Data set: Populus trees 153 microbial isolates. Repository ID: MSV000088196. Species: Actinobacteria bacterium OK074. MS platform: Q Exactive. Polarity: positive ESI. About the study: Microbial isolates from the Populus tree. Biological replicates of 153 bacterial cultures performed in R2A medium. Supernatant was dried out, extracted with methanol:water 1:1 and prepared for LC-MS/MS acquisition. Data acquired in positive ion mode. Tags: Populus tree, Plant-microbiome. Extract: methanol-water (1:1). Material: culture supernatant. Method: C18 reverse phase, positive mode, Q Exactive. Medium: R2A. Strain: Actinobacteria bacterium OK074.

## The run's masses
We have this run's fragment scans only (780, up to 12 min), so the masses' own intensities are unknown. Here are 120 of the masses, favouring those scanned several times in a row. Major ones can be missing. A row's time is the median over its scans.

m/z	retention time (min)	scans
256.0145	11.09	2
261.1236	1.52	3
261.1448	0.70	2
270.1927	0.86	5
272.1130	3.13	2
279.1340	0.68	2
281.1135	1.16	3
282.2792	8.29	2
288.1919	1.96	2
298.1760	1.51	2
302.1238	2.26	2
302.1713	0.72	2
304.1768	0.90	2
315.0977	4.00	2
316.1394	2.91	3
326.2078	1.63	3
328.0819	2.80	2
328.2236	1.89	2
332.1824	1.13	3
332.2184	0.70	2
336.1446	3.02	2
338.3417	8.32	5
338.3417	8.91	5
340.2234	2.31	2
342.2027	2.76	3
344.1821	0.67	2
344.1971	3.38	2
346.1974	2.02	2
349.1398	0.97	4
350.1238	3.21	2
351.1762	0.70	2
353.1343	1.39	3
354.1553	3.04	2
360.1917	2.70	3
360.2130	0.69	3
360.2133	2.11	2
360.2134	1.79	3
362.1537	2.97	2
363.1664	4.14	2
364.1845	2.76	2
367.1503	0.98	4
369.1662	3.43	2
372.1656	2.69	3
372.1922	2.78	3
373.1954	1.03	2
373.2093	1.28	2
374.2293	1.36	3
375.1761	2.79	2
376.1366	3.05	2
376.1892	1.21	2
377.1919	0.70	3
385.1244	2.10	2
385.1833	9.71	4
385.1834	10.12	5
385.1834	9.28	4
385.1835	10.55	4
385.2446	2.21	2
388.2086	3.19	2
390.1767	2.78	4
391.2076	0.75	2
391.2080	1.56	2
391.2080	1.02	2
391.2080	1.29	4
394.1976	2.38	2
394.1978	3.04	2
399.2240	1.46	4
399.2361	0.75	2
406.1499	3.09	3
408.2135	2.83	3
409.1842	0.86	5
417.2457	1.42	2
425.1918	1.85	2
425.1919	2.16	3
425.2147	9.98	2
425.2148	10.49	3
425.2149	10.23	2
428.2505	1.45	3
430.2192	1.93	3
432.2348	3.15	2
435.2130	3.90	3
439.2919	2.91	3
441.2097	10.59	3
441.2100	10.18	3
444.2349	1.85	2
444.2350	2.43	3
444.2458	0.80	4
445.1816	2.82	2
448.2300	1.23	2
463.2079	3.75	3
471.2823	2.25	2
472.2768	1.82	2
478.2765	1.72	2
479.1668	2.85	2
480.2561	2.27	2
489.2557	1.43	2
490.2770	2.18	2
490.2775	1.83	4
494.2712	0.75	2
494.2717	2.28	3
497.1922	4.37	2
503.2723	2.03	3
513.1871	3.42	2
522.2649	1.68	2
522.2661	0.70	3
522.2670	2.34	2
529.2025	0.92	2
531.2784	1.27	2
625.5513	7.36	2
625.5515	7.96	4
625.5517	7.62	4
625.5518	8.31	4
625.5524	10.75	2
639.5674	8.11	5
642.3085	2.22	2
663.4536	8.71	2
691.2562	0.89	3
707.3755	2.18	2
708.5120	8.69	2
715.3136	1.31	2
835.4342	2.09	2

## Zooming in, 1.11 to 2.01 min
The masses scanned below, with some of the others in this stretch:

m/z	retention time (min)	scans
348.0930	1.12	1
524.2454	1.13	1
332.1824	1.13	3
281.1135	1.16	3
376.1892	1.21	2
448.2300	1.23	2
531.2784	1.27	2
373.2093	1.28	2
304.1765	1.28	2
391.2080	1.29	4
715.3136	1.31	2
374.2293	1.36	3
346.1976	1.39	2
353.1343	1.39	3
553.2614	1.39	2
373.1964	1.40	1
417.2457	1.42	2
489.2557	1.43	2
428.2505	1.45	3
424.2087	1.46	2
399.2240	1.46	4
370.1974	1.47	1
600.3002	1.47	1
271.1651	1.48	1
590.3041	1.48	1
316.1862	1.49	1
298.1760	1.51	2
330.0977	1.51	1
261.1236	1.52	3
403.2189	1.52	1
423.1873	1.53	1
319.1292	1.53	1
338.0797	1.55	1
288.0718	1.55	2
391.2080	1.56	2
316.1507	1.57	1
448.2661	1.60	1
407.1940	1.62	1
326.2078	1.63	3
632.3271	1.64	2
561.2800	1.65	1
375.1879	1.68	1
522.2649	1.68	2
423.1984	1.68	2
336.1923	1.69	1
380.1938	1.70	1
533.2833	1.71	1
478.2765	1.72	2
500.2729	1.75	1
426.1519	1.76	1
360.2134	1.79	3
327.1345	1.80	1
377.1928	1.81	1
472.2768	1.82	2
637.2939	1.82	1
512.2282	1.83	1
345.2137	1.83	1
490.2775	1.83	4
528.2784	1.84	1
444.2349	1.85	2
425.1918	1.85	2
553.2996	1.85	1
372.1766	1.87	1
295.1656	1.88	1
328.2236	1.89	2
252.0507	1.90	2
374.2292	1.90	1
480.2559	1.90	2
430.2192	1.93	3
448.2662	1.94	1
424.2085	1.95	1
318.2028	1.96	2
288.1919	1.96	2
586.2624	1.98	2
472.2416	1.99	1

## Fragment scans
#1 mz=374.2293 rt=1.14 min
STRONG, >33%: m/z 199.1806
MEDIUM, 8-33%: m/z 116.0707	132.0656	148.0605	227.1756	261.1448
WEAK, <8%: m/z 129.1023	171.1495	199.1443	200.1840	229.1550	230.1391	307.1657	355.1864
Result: Likely formula C17H31N3O6 ([M+H]+, ion C17H32N3O6+). (p = 0.95).
Structure candidates for C17H31N3O6 [M+H]+, most likely first: Leu-Leu-Glu, CC(C)CC(N)C(=O)NC(CC(C)C)C(=O)NC(CCC(=O)O)C(=O)O, p=15%; Ile-Ile-Glu, CCC(C)C(N)C(=O)NC(C(=O)NC(CCC(=O)O)C(=O)O)C(C)CC, p=6%; Ile-Leu-Glu, CCC(C)C(N)C(=O)NC(CC(C)C)C(=O)NC(CCC(=O)O)C(=O)O, p=4%; Leu-Ile-Glu, CCC(C)C(NC(=O)C(N)CC(C)C)C(=O)NC(CCC(=O)O)C(=O)O, p=3%; something else, p=72%

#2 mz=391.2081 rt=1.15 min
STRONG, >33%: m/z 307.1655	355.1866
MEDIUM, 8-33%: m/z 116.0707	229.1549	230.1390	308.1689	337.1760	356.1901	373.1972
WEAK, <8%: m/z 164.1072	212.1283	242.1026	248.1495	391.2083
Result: Mass differences fit H2O to 373.1972, 2 H2O to 355.1866, 3 H2O to 337.1760, C6H10O5 to 229.1549. Ion formula probably C17H31N2O8+. (p = 0.76)

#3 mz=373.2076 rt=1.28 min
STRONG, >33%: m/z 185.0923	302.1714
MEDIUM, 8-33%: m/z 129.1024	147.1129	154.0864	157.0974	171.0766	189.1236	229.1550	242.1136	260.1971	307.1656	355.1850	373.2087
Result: Likely formula C16H28N4O6 ([M+H]+, ion C16H29N4O6+). (p = 0.96) Class: Carboxylic acids and derivatives.

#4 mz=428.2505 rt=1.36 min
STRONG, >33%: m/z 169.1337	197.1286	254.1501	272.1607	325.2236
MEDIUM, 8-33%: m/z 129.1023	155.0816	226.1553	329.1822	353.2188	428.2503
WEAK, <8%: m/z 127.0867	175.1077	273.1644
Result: Likely formula C19H33N5O6 ([M+H]+, ion C19H34N5O6+). (p = 0.99). Class: Polypeptides.
Structure candidates for C19H33N5O6 [M+H]+, most likely first: CC(C)C(N)C(=O)NCC(=O)N1CCCC1C(=O)NC(C(=O)NCC(=O)O)C(C)C (in silico), p=16%; CC(C)C(N)C(=O)N1CCCC1C(=O)NCC(=O)NC(C(=O)NCC(=O)O)C(C)C, p=5%; something else, p=79%

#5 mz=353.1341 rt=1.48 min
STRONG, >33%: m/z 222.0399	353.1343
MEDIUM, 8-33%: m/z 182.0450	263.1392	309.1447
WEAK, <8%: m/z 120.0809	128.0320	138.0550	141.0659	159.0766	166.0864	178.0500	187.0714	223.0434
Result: Likely formula C16H20N2O7 ([M+H]+, ion C16H21N2O7+). (p = 0.85)

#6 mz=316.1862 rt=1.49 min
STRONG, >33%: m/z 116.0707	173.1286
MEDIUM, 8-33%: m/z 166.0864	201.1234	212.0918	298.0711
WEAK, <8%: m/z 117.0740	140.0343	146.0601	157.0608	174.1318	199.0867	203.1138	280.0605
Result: Tentatively Leu-Ser-Pro, CC(C)CC(N)C(=O)NC(CO)C(=O)N1CCCC1C(=O)O or a related isomer (C14H25N3O5, [M+H]+). (p = 0.51) Class: Carboxylic acids and derivatives.

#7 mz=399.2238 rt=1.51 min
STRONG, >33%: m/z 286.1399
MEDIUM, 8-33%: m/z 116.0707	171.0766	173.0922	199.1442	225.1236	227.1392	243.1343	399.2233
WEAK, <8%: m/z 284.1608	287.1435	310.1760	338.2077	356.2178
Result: Likely formula C18H30N4O6 ([M+H]+, ion C18H31N4O6+). (p = 0.97) Class: Carboxylic acids and derivatives.

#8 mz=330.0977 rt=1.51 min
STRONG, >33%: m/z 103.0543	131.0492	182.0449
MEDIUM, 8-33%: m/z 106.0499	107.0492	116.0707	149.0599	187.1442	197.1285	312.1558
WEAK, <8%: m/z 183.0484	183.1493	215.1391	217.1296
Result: Ion formula probably C17H16NO6+. (p = 0.70)

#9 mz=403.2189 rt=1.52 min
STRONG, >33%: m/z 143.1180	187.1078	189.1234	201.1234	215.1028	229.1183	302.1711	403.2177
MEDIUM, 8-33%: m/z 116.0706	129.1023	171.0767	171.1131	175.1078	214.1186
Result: Likely formula C17H30N4O7 ([M+H]+, ion C17H31N4O7+). (p = 0.97)

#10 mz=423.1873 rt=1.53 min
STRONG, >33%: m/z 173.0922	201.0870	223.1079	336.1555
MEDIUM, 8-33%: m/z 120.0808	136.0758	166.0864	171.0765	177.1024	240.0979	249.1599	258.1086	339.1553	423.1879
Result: Likely formula C19H26N4O7 ([M+H]+, ion C19H27N4O7+). (p = 0.98)

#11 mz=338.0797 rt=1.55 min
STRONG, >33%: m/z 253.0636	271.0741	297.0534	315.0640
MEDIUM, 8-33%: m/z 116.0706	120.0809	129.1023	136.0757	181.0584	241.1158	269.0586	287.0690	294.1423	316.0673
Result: Small ions: 136.0757 C8H10NO+, 116.0706 C5H10NO2+.

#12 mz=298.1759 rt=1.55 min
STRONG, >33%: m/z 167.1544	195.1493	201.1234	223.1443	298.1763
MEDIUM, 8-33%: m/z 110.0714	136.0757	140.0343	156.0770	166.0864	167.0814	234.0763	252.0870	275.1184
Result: Mass differences fit C2H5NO2 to 223.1443. Ion formula probably C14H24N3O4+. (p = 0.75)

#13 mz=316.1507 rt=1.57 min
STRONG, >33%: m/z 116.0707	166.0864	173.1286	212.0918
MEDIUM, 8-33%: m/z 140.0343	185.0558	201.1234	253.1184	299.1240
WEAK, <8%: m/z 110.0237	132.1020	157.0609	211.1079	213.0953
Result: Likely formula C13H21N3O6 ([M+H]+, ion C13H22N3O6+). (p = 0.96)

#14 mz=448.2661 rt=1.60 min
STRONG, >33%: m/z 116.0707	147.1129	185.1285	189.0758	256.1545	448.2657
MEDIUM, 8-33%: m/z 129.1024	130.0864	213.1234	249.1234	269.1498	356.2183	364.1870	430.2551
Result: Mass differences fit H2O to 430.2551. Small ions: 147.1129 C6H15N2O2+, 130.0864 C6H12NO2+, 116.0707 C5H10NO2+. Formula candidates: C20H38N3O8+ 0.72. Top candidate: [M+H]+ of C20H37N3O8.

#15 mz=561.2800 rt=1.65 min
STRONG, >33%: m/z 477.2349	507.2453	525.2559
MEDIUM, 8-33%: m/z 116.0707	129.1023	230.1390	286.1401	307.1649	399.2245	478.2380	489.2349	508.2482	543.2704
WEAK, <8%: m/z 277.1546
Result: Mass differences fit H2O to 543.2704. Small ions: 116.0707 C5H10NO2+.

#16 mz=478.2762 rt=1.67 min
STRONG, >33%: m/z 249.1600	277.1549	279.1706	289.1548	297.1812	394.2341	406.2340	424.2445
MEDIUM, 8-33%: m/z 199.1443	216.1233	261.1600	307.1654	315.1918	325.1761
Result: Mass differences fit 3 H2O to 424.2445. Likely formula C21H39N3O9 ([M+H]+, ion C21H40N3O9+). (p = 0.72).
Structure candidates for C21H39N3O9 [M+H]+, most likely first: CC(C)C(NC(=O)C(NC(=O)C(NCC(=O)C(O)C(O)C(O)CO)C(C)C)C(C)C)C(=O)O (in silico), p=12%; something else, p=88%

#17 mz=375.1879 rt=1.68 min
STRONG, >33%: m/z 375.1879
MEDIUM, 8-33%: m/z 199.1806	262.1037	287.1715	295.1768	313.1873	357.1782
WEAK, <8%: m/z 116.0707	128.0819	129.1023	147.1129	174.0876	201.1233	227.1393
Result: Mass differences fit H2O to 357.1782. Likely formula C15H26N4O7 ([M+H]+, ion C15H27N4O7+). (p = 0.89)

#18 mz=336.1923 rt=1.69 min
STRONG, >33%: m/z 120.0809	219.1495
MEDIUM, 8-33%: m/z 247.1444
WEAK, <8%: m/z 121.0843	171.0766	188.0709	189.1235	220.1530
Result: Tentatively Phe-Val-Ala, CC(NC(=O)C(NC(=O)C(N)Cc1ccccc1)C(C)C)C(=O)O or a related isomer (C17H25N3O4, [M+H]+). (p = 0.51).
Structure candidates for C17H25N3O4 [M+H]+, most likely first: Phe-Val-Ala, CC(NC(=O)C(NC(=O)C(N)Cc1ccccc1)C(C)C)C(=O)O, p=35%; something else, p=65%

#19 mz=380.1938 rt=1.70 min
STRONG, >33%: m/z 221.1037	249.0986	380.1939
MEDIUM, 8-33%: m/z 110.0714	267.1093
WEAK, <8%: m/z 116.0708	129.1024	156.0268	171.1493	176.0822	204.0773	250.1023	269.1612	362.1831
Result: Likely formula C17H25N5O5 ([M+H]+, ion C17H26N5O5+). (p = 0.87) Class: Polypeptides.

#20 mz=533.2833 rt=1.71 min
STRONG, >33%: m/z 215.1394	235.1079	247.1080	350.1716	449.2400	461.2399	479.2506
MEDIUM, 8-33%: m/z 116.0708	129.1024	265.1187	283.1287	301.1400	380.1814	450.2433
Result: Small ions: 116.0708 C5H10NO2+.

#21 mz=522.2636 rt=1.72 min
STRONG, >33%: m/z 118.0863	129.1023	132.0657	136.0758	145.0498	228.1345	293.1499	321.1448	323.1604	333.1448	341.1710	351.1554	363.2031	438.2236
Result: Small ions: 145.0498 C6H9O4+, 136.0758 C8H10NO+, 132.0657 C5H10NO3+, 118.0863 C5H12NO2+. Often a marker: 136.0758 (tyrosine immonium); isomers are possible.

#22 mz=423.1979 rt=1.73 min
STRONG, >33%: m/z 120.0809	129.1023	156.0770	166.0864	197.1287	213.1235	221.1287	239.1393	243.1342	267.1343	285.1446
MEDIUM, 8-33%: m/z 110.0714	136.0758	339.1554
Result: Mass differences fit C6H12O6 to 243.1342. Small ions: 166.0864 C9H12NO2+, 156.0770 C6H10N3O2+, 136.0758 C8H10NO+, 110.0714 C5H8N3+. Often a marker: 136.0758 (tyrosine immonium), 110.0714 (histidine immonium); isomers are possible.

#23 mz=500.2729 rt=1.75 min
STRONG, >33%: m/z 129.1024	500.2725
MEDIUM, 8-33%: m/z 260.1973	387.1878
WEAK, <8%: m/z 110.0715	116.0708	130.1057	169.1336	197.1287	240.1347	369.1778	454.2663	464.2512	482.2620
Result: Ion formula probably C22H38N5O8+. (p = 0.53)

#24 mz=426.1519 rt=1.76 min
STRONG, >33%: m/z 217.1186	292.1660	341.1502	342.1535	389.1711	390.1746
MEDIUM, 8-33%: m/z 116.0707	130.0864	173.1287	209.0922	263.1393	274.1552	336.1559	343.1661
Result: Small ions: 173.1287 C8H17N2O2+, 130.0864 C6H12NO2+, 116.0707 C5H10NO2+.

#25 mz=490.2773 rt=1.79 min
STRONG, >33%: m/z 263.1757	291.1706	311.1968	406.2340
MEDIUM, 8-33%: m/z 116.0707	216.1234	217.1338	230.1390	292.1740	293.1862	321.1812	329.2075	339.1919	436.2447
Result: Mass differences fit 3 H2O to 436.2447. Ion formula probably C22H40N3O9+. A better scan would help confirm this. (p = 0.51)

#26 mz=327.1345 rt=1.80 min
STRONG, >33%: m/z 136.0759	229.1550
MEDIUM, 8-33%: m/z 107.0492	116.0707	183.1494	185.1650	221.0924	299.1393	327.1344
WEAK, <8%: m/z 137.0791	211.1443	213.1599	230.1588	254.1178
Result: Mass differences fit CO to 299.1393. Tentatively O=C1NC(Cc2ccc(O)cc2)C(=O)NC1Cc1ccc(O)cc1 or a related isomer (C18H18N2O4, [M+H]+). (p = 0.65)

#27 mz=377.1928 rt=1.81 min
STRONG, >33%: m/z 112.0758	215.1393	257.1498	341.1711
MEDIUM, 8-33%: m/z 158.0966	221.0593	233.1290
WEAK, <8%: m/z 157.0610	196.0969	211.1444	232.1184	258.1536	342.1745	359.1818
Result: Mass differences fit 2 H2O to 341.1711, C6H10O5 to 215.1393. Likely formula C16H28N2O8 ([M+H]+, ion C16H29N2O8+). (p = 0.75)

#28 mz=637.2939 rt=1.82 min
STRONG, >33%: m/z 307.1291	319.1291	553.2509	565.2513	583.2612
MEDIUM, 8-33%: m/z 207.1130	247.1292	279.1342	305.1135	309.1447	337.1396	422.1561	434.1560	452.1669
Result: Unknown.

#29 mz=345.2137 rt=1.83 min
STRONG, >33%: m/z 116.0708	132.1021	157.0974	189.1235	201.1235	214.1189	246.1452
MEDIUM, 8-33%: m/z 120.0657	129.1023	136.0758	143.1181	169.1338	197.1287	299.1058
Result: Likely formula C15H28N4O5 ([M+H]+, ion C15H29N4O5+). (p = 0.78)

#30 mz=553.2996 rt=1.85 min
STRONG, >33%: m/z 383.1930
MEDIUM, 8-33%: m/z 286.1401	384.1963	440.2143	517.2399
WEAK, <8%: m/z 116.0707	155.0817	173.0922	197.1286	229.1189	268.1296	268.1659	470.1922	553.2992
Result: Likely formula C25H40N6O8 ([M+H]+, ion C25H41N6O8+). (p = 0.97) Class: Polypeptides.

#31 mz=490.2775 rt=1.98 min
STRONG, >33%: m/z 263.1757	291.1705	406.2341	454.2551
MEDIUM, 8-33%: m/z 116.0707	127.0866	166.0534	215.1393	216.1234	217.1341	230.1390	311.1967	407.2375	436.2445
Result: Ion formula probably C22H40N3O9+. A better scan would help confirm this. (p = 0.70)

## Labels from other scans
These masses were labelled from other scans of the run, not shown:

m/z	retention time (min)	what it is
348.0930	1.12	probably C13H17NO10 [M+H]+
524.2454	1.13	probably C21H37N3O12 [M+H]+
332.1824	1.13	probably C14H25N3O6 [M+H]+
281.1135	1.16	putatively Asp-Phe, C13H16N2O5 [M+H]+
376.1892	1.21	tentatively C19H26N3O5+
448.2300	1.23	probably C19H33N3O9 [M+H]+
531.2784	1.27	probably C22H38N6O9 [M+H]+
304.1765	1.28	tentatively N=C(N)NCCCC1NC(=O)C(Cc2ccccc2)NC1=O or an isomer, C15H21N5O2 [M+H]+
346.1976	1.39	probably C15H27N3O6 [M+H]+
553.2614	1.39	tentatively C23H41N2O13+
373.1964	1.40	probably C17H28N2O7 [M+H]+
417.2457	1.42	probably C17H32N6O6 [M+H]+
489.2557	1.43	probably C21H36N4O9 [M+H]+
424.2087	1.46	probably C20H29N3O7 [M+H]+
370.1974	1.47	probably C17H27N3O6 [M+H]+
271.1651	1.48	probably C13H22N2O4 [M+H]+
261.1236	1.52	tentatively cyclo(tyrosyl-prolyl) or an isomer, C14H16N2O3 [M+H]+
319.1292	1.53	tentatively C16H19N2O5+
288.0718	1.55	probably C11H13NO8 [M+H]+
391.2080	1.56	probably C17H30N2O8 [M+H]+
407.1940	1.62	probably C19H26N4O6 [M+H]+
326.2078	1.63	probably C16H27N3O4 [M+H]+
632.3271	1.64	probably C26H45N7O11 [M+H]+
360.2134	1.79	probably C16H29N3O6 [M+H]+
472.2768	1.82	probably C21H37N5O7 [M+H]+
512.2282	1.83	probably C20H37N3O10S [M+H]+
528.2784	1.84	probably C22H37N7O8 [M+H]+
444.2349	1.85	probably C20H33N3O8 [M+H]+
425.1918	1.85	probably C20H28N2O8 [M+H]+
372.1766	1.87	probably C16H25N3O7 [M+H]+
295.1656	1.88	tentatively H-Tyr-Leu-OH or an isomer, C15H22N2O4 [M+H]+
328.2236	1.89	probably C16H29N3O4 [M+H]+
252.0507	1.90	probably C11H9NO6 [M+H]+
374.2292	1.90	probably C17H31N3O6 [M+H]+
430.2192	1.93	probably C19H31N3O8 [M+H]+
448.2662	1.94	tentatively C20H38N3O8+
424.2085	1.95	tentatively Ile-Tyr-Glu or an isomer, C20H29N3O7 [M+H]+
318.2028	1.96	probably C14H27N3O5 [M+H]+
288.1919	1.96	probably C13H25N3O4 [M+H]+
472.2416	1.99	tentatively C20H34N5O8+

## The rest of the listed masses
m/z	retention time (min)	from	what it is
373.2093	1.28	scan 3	probably C16H28N4O6 [M+H]+
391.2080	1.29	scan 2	tentatively C17H31N2O8+
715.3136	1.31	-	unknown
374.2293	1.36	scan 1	probably C17H31N3O6 [M+H]+
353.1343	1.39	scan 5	probably C16H20N2O7 [M+H]+
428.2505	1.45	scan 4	probably C19H33N5O6 [M+H]+
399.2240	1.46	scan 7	probably C18H30N4O6 [M+H]+
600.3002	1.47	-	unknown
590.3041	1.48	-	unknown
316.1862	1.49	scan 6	tentatively Leu-Ser-Pro or an isomer, C14H25N3O5 [M+H]+
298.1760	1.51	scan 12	tentatively C14H24N3O4+
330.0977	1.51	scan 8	tentatively C17H16NO6+
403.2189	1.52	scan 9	probably C17H30N4O7 [M+H]+
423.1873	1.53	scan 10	probably C19H26N4O7 [M+H]+
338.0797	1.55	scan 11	unknown
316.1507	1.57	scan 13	probably C13H21N3O6 [M+H]+
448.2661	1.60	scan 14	unknown
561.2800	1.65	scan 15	unknown
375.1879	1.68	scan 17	probably C15H26N4O7 [M+H]+
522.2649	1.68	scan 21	unknown
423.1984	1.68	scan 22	unknown
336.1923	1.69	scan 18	tentatively Phe-Val-Ala or an isomer, C17H25N3O4 [M+H]+
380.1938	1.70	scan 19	probably C17H25N5O5 [M+H]+
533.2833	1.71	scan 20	unknown
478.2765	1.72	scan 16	probably C21H39N3O9 [M+H]+
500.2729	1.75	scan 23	tentatively C22H38N5O8+
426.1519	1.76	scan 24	unknown
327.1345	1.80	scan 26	tentatively O=C1NC(Cc2ccc(O)cc2)C(=O)NC1Cc1ccc(O)cc1 or an isomer, C18H18N2O4 [M+H]+
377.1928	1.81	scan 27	probably C16H28N2O8 [M+H]+
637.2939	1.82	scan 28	unknown
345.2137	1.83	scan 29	probably C15H28N4O5 [M+H]+
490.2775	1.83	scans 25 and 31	tentatively C22H40N3O9+
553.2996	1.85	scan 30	probably C25H40N6O8 [M+H]+
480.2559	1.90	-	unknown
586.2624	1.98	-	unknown